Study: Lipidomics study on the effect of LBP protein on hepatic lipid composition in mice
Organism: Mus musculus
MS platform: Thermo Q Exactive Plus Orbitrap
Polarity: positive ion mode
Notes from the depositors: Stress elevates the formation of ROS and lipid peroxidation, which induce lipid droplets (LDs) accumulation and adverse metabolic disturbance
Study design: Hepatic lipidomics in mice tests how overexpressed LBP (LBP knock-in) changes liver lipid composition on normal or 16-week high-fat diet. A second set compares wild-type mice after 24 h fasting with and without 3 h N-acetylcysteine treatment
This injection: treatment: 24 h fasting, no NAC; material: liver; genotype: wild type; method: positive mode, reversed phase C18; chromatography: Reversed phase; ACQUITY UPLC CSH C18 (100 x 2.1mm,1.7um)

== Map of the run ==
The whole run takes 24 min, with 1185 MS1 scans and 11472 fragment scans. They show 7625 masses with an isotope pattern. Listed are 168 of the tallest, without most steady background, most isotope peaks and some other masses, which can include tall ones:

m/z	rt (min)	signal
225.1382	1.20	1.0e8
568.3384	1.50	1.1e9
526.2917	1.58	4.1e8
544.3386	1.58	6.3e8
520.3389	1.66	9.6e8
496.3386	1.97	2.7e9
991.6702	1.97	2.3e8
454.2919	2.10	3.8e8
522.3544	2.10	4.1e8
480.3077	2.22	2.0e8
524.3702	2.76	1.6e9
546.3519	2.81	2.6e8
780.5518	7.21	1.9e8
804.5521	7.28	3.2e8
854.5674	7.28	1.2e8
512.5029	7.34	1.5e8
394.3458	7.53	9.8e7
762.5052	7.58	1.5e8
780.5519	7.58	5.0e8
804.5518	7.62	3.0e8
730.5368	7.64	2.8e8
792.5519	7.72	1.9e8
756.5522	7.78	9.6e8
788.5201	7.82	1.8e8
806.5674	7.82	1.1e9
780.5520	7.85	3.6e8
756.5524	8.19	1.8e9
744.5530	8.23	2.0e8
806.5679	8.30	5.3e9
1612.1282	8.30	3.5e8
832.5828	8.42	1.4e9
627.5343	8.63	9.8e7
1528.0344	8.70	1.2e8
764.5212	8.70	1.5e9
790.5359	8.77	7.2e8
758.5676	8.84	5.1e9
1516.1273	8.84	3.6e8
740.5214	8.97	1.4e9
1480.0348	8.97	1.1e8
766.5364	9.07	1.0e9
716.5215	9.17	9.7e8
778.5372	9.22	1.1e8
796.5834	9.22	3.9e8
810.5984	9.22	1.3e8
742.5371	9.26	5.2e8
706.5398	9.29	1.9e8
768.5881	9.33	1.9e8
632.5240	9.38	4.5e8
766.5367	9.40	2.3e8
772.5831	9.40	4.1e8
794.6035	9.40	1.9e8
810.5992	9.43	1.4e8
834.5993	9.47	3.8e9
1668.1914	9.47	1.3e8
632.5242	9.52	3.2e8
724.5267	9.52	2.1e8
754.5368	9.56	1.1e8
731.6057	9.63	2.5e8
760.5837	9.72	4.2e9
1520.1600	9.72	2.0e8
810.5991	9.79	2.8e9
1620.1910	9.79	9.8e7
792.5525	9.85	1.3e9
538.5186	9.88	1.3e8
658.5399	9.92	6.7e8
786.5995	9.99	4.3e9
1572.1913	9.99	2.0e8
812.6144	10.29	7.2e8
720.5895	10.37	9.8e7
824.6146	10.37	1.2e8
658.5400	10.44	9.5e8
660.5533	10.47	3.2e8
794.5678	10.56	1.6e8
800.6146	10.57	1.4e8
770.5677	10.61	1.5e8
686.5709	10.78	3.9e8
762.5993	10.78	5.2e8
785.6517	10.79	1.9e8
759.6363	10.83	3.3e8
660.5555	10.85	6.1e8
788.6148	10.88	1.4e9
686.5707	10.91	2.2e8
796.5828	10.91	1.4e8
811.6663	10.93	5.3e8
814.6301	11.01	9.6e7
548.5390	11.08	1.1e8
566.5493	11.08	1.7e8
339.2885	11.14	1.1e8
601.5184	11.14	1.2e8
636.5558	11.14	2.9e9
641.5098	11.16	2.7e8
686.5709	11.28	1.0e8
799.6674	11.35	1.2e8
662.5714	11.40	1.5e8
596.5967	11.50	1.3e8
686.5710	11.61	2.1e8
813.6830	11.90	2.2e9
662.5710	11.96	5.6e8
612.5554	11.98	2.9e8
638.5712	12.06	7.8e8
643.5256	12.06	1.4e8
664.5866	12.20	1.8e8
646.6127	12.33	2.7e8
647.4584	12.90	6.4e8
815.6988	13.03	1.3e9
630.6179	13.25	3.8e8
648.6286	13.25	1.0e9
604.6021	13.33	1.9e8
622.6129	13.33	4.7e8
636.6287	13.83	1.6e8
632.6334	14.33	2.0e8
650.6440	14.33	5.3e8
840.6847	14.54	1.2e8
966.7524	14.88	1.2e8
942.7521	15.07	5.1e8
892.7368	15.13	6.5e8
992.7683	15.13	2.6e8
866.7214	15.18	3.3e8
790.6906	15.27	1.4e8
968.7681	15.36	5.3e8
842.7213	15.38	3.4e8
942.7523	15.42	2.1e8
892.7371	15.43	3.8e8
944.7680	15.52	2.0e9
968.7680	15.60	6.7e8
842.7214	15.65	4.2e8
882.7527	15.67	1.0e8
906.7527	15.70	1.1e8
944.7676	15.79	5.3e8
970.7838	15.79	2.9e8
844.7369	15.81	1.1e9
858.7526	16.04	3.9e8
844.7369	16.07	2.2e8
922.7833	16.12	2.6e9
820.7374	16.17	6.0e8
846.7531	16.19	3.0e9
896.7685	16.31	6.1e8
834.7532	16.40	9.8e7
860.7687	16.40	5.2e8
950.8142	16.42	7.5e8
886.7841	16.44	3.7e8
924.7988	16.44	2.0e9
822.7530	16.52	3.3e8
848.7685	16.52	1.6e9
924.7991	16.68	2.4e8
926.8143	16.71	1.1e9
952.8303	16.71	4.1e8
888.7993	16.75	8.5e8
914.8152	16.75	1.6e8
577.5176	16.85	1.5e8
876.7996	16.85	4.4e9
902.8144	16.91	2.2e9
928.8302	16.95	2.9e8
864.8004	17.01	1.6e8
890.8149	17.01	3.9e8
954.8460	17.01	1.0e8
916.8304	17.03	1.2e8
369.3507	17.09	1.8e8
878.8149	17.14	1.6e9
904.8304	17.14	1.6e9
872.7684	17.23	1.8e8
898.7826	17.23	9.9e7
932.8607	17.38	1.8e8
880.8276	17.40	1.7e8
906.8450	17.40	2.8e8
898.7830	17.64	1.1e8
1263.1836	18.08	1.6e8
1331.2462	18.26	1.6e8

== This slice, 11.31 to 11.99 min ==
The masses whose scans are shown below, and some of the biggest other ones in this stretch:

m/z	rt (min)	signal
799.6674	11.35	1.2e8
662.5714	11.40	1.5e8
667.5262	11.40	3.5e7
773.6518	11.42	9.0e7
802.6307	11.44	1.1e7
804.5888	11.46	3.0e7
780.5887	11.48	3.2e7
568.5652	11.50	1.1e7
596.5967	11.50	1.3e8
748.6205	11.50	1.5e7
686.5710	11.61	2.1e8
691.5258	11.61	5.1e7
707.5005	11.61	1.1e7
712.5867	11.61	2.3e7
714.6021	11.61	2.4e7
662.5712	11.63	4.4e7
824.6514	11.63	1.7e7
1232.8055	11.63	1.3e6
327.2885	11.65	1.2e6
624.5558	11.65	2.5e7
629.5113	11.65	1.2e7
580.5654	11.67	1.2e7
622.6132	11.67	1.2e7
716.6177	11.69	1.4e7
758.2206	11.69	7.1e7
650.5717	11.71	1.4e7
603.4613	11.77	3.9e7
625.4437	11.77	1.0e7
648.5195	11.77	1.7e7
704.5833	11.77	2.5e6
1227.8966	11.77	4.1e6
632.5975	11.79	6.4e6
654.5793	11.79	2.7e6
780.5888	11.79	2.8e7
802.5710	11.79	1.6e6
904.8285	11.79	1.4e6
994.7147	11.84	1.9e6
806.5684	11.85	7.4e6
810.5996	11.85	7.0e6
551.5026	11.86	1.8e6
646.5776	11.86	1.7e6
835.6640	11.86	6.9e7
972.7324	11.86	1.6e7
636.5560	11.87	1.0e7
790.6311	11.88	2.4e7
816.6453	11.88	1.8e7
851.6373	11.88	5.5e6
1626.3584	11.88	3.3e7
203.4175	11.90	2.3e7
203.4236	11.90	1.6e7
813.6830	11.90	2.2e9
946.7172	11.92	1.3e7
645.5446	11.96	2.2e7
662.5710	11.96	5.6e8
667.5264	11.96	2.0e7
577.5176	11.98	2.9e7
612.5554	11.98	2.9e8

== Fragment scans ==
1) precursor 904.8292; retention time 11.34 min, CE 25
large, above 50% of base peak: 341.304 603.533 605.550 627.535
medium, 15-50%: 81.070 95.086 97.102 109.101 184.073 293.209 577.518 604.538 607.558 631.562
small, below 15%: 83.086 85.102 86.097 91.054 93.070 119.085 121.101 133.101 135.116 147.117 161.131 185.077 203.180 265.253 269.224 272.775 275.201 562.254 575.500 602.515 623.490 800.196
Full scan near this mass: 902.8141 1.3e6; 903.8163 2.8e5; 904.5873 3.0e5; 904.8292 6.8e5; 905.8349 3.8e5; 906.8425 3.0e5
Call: [M+NH4]+ of TG 54:2, C57H106O6 (rule-based lipid annotation). Only the total of carbons and double bonds is known.
Peaks:
  81.070: C6H9+
  83.086: C6H11+
  85.102: C6H13+
  91.054: C7H7+
  93.070: C7H9+
  95.086: C7H11+
  97.102: C7H13+
  109.101: C8H13+
  119.085: C9H11+
  121.101: C9H13+
  133.101: C10H13+
  135.116: C10H15+
  147.117: C11H15+
  203.180: C15H23+
  265.253: C18H33O+
  275.201: C18H27O2+
  577.518: C37H69O4+
  605.550: C39H73O4+

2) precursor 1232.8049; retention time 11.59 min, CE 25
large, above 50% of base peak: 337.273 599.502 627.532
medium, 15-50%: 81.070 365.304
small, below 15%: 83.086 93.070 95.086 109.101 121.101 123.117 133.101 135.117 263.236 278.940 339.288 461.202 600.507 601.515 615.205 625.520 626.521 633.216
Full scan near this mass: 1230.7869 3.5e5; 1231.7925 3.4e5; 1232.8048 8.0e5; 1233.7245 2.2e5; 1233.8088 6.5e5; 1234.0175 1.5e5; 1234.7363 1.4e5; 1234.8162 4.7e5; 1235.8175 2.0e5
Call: Fragments with one fitting formula: 123.117 C9H15+, 121.101 C9H13+, 109.101 C8H13+, 95.086 C7H11+, 81.070 C6H9+. No confident formula. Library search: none.

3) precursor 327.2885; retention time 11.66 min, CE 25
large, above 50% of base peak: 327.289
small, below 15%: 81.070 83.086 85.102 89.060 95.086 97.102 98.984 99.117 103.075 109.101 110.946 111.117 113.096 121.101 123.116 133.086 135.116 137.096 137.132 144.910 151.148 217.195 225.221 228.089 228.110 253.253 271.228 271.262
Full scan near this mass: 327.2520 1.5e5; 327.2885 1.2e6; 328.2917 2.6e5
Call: Tentatively the lipid MG 17:0 (C20H40O4, [M+H-H2O]+).
Peaks:
  81.070: C6H9+
  83.086: C6H11+
  85.102: C6H13+
  95.086: C7H11+
  97.102: C7H13+
  99.117: C7H15+
  103.075: C5H11O2+
  109.101: C8H13+
  111.117: C8H15+
  113.096: C7H13O+
  121.101: C9H13+
  123.116: C9H15+
  135.116: C10H15+
  137.096: C9H13O+
  137.132: C10H17+ loss of C10H22O3
  151.148: C11H19+ loss of C9H20O3
  225.221: C15H29O+ loss of C5H10O2
  253.253: C17H33O+ loss of C3H6O2
  271.228: C16H31O3+ loss of C4H8
  327.289: precursor

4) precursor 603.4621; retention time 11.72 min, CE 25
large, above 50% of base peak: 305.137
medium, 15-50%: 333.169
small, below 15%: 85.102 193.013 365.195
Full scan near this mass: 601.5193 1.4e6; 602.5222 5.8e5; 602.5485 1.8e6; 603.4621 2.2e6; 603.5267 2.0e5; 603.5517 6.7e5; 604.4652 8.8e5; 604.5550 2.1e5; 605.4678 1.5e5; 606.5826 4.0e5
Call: Composition C37H63O6+; not identified further.

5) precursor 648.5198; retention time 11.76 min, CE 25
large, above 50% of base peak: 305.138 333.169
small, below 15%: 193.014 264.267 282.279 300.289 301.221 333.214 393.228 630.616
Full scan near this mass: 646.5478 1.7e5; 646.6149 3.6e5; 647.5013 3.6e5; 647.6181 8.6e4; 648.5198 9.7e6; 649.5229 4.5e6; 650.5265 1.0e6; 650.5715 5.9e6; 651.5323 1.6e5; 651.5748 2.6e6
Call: Tentative formulas, best first: C39H70NO6+ 0.69. If C39H70NO6+: assigned product ions: 393.228 C22H33O6+, 333.169 C19H25O5+, 305.138 C17H21O5+, 300.289 C18H38NO2+, 282.279 C18H36NO+, 193.014 C9H5O5+. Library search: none.

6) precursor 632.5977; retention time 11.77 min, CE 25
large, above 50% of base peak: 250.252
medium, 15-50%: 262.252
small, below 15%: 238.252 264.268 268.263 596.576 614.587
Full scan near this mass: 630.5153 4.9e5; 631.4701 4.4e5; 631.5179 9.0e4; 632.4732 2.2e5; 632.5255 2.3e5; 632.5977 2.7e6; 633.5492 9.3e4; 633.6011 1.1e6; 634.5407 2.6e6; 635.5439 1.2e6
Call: Tentatively the lipid Cer 41:3;O2 (C41H77NO3, [M+H]+).
Peaks:
  238.252: C16H32N+
  250.252: C17H32N+
  262.252: C18H32N+
  268.263: C17H34NO+
  596.576: C41H74NO+ loss of 2 H2O
  614.587: C41H76NO2+ loss of H2O

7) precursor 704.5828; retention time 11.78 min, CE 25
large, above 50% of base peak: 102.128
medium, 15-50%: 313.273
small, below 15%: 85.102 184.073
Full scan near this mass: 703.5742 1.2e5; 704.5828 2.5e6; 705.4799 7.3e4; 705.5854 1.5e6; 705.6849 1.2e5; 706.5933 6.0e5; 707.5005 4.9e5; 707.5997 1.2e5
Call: Fragments with one fitting formula: 102.128 C6H16N+, 85.102 C6H13+. No confident formula. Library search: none.

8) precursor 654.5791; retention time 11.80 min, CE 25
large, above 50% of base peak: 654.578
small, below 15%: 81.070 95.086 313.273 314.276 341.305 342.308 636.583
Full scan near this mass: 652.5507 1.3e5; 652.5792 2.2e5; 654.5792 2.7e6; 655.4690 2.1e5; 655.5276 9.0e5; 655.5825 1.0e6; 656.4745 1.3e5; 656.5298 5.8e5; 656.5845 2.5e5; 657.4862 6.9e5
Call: Comes out with scan 6, and together they fit one molecule, C41H77NO3, as [M+H]+ there and [M+Na]+ here. Tentatively the lipid Cer 41:3;O2 (C41H77NO3, [M+Na]+). Another ion of the same compound would help confirm this.
Peaks:
  81.070: C6H9+
  95.086: C7H11+
  341.305: C21H41O3+
  654.578: precursor

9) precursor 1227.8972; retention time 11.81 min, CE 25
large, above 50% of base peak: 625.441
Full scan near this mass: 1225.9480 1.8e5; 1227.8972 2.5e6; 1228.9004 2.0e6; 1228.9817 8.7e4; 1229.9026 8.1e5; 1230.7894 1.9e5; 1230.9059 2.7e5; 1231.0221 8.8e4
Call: Appears at about the same time as scan 4, and the two masses fit one molecule, C37H62O6, as [M+H]+ there and [2M+Na]+ here. The ion is then C74H124NaO12+.

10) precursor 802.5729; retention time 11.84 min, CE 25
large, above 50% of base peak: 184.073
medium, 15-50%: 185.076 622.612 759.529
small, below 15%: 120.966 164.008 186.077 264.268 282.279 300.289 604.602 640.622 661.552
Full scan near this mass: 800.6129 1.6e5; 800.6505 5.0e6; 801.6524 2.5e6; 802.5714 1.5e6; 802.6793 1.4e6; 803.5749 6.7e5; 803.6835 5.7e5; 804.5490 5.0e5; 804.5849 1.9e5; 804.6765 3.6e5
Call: Ion formula probably C45H82NNaO7P+. Another ion of the same compound would help confirm this.
Peaks:
  164.008: C2H8NNaO4P+
  264.268: C18H34N+
  282.279: C18H36NO+
  622.612: C40H80NO3+ loss of C5H2NaO4P
  661.552: C43H74NaO3+ loss of C2H8NO4P
  759.529: C43H77NaO7P+ loss of C2H5N

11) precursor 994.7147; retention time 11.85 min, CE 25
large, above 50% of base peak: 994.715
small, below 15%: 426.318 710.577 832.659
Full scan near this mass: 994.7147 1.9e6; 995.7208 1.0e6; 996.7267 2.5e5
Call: Likely the lipid Hex2Cer 42:2;O2 (C54H101NO13, [M+Na]+). A better scan would help confirm this.
Peaks:
  426.318: C31H40N+
  710.577: C38H80NO10+
  994.715: precursor

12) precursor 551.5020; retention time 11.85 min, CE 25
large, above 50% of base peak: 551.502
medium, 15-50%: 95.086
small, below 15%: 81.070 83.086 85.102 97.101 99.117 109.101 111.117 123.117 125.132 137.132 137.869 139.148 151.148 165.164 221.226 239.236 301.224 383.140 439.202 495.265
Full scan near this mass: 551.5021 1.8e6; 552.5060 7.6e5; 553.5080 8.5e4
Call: Composition C35H67O4+; not identified further.
Peaks:
  81.070: C6H9+
  83.086: C6H11+
  85.102: C6H13+
  95.086: C7H11+
  97.101: C7H13+
  99.117: C7H15+
  109.101: C8H13+
  111.117: C8H15+
  123.117: C9H15+
  125.132: C9H17+
  137.132: C10H17+
  139.148: C10H19+
  151.148: C11H19+
  165.164: C12H21+
  239.236: C16H31O+
  551.502: precursor

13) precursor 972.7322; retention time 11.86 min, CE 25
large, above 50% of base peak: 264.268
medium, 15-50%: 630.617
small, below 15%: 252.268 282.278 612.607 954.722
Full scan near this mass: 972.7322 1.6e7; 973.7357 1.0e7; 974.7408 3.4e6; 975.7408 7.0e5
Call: Appears at about the same time as scan 11, and the two masses fit one molecule, C54H101NO13, as [M+Na]+ there and [M+H]+ here. That would make the ion C54H102NO13+.

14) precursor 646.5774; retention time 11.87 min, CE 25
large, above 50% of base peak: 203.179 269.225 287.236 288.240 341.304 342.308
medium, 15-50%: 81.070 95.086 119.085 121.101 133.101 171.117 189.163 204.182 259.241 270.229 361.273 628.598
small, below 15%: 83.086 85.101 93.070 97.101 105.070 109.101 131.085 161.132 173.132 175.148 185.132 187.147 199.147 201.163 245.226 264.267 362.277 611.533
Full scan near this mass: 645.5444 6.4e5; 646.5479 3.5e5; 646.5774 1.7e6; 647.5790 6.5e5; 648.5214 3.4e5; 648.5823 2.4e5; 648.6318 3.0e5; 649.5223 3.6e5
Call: Ion formula probably C41H76NO4+.

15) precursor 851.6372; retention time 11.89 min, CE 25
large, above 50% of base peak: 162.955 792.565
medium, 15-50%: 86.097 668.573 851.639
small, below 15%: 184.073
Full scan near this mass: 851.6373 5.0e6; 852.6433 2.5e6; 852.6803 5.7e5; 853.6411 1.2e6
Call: Likely the lipid SM 42:2;O2 (C47H93N2O6P, [M+K]+). Another ion of the same compound would help confirm this.
Peaks:
  86.097: C5H12N+
  792.565: C44H84KNO6P+ loss of C3H9N
  851.639: precursor

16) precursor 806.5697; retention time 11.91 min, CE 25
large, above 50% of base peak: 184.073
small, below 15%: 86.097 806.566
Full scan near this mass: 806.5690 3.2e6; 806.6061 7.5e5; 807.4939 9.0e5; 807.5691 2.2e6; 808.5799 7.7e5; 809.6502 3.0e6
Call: [M+H]+ of PC 38:6, C46H80NO8P.
Peaks:
  86.097: C5H12N+
  184.073: C5H15NO4P+
  806.566: precursor

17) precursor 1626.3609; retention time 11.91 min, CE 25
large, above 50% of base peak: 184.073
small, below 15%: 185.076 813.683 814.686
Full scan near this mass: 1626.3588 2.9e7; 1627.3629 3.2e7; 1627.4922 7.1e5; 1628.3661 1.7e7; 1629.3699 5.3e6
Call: [2M+H]+ of SM 42:2;O2, C47H93N2O6P. Another ion of the same compound would help confirm this.

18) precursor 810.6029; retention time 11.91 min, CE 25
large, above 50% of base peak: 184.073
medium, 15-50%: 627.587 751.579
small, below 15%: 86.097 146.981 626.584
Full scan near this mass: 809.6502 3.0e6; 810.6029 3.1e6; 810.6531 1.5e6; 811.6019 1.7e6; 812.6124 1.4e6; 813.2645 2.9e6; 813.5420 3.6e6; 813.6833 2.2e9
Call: Likely formula C46H84NO8P ([M+H]+, ion C46H85NO8P+).
Peaks:
  86.097: C5H12N+
  184.073: C5H15NO4P+
  627.587: C39H80O3P+ loss of C7H5NO5

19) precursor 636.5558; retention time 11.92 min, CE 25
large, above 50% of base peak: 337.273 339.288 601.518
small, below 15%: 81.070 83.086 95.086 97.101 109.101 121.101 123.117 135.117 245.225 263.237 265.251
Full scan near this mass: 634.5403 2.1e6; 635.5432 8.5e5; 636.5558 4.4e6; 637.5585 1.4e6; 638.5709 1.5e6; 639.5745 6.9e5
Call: Level 3: DG 18:1_18:2 | C39H70O5 | [M+NH4]+.
Peaks:
  81.070: C6H9+
  83.086: C6H11+
  95.086: C7H11+
  97.101: C7H13+
  109.101: C8H13+
  121.101: C9H13+
  123.117: C9H15+
  135.117: C10H15+
  263.237: C18H31O+
  601.518: C39H69O4+ loss of H2O + NH3

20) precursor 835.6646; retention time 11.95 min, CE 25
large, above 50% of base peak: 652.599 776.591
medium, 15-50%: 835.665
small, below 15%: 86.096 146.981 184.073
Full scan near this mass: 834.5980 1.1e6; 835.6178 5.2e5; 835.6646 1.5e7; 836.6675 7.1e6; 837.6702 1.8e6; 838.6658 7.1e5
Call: Comes out with scan 15, and the two masses fit one molecule, C47H93N2O6P, as [M+K]+ there and [M+Na]+ here. [M+Na]+ of SM 42:2;O2, C47H93N2O6P.
Peaks:
  86.096: C5H12N+
  652.599: C42H79NNaO2+ loss of C5H14NO4P
  776.591: C44H84NNaO6P+ loss of C3H9N
  835.665: precursor

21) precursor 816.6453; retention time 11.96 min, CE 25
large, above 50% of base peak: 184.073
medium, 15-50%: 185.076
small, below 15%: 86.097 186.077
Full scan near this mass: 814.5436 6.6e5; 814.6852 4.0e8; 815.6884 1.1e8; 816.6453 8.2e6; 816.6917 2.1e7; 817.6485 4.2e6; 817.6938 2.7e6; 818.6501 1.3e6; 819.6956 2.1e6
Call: Likely formula C46H90NO8P ([M+H]+, ion C46H91NO8P+). Likely class: Glycerophospholipids.
Peaks:
  86.097: C5H12N+
  184.073: C5H15NO4P+
  186.077: C8H12NO4+

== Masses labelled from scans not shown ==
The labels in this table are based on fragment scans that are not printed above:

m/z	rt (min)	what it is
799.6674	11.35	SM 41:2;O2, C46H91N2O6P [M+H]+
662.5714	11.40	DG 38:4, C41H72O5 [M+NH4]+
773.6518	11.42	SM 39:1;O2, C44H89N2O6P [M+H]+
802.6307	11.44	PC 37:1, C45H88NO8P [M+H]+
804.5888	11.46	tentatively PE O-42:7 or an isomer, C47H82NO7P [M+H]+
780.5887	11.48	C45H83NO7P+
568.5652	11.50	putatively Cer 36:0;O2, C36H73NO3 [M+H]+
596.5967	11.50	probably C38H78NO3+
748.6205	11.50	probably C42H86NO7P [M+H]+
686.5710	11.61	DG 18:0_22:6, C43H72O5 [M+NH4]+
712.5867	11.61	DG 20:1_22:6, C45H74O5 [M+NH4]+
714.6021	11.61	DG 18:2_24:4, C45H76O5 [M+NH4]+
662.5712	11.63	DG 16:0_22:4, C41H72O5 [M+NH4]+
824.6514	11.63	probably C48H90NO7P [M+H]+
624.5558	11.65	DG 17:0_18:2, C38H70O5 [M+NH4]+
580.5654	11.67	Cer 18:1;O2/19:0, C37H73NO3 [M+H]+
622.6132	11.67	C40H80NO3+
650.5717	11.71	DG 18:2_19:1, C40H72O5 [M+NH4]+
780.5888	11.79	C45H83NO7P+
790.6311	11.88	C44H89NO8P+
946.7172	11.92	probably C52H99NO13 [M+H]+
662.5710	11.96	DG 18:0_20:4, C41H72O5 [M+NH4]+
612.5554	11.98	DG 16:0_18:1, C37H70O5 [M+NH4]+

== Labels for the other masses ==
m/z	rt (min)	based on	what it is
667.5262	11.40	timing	probably [M+Na]+ of the molecule that gives 662.5714 (DG 38:4)
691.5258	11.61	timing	probably [M+Na]+ of the molecule that gives 686.5710 (DG 18:0_22:6)
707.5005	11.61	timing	probably [M+K]+ of the molecule that gives 686.5710 (DG 18:0_22:6)
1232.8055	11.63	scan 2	unknown
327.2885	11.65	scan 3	tentatively MG 17:0, C20H40O4 [M+H-H2O]+
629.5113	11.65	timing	probably [M+Na]+ of the molecule that gives 624.5558 (DG 17:0_18:2)
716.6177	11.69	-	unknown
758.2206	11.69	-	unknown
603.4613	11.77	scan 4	probably C37H63O6+, which with 625.4437 and 1227.8966 fits [M+H]+ of C37H62O6
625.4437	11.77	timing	probably [M+Na]+ of the molecule that gives 603.4613 (C37H62O6)
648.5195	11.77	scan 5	unknown
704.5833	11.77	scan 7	unknown
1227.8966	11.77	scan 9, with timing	probably [2M+Na]+ of the molecule that gives 603.4613 (C37H62O6)
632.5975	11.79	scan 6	tentatively Cer 41:3;O2, C41H77NO3 [M+H]+
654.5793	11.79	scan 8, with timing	probably [M+Na]+ of the molecule that gives 632.5975 (tentatively Cer 41:3;O2)
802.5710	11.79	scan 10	tentatively C45H82NNaO7P+
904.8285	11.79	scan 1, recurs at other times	TG 54:2, C57H106O6 [M+NH4]+ (perhaps background, or a peak's tail)
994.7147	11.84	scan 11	likely Hex2Cer 42:2;O2, C54H101NO13 [M+Na]+
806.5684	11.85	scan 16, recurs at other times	PC 38:6, C46H80NO8P [M+H]+ (perhaps background, or a peak's tail)
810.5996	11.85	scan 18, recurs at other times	probably C46H84NO8P [M+H]+ (perhaps background, or a peak's tail)
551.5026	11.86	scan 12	C35H67O4+
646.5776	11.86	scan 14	tentatively C41H76NO4+
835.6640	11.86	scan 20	SM 42:2;O2, C47H93N2O6P [M+Na]+
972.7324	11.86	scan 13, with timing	probably [M+H]+ of the molecule that gives 994.7147 (likely Hex2Cer 42:2;O2)
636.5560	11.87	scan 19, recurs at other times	DG 18:1_18:2, C39H70O5 [M+NH4]+ (perhaps background, or a peak's tail)
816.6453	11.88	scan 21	probably C46H90NO8P [M+H]+
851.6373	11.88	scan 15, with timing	probably [M+K]+ of the molecule that gives 835.6640 (SM 42:2;O2)
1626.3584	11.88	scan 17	likely SM 42:2;O2, C47H93N2O6P [2M+H]+
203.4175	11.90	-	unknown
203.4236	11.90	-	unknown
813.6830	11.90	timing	probably [M+H]+ of the molecule that gives 1626.3584 (likely SM 42:2;O2)
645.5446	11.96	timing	probably [M+H]+ of the molecule that gives 662.5710 (DG 18:0_20:4)
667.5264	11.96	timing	probably [M+Na]+ of the molecule that gives 662.5710 (DG 18:0_20:4)
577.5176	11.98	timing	probably [M+H-H2O]+ of the molecule that gives 612.5554 (DG 16:0_18:1)

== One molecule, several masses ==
- At 11.40 min, 2 masses probably come from one molecule, DG 38:4 (C41H72O5): 662.5714 [M+NH4]+ and 667.5262 [M+Na]+.
- At 11.61 min, 3 masses probably come from one molecule, DG 18:0_22:6 (C43H72O5): 686.5710 [M+NH4]+, 691.5258 [M+Na]+ and 707.5005 [M+K]+.
- At 11.65 min, 2 masses probably come from one molecule, DG 17:0_18:2 (C38H70O5): 624.5558 [M+NH4]+ and 629.5113 [M+Na]+.
- At 11.77 min, 3 masses probably come from one molecule, C37H62O6: 603.4613 [M+H]+, 625.4437 [M+Na]+ and 1227.8966 [2M+Na]+.
- At 11.79 min, 2 masses probably come from one molecule, tentatively Cer 41:3;O2 (C41H77NO3): 632.5975 [M+H]+ and 654.5793 [M+Na]+.
- At 11.84 min, 2 masses probably come from one molecule, likely Hex2Cer 42:2;O2 (C54H101NO13): 994.7147 [M+Na]+ and 972.7324 [M+H]+.
- At 11.86 min, 2 masses probably come from one molecule, SM 42:2;O2 (C47H93N2O6P): 835.6640 [M+Na]+ and 851.6373 [M+K]+.
- At 11.88 min, 2 masses probably come from one molecule, likely SM 42:2;O2 (C47H93N2O6P): 1626.3584 [2M+H]+ and 813.6830 [M+H]+.
- At 11.96 min, 3 masses probably come from one molecule, DG 18:0_20:4 (C41H72O5): 662.5710 [M+NH4]+, 645.5446 [M+H]+ and 667.5264 [M+Na]+.
- At 11.98 min, 2 masses probably come from one molecule, DG 16:0_18:1 (C37H70O5): 612.5554 [M+NH4]+ and 577.5176 [M+H-H2O]+.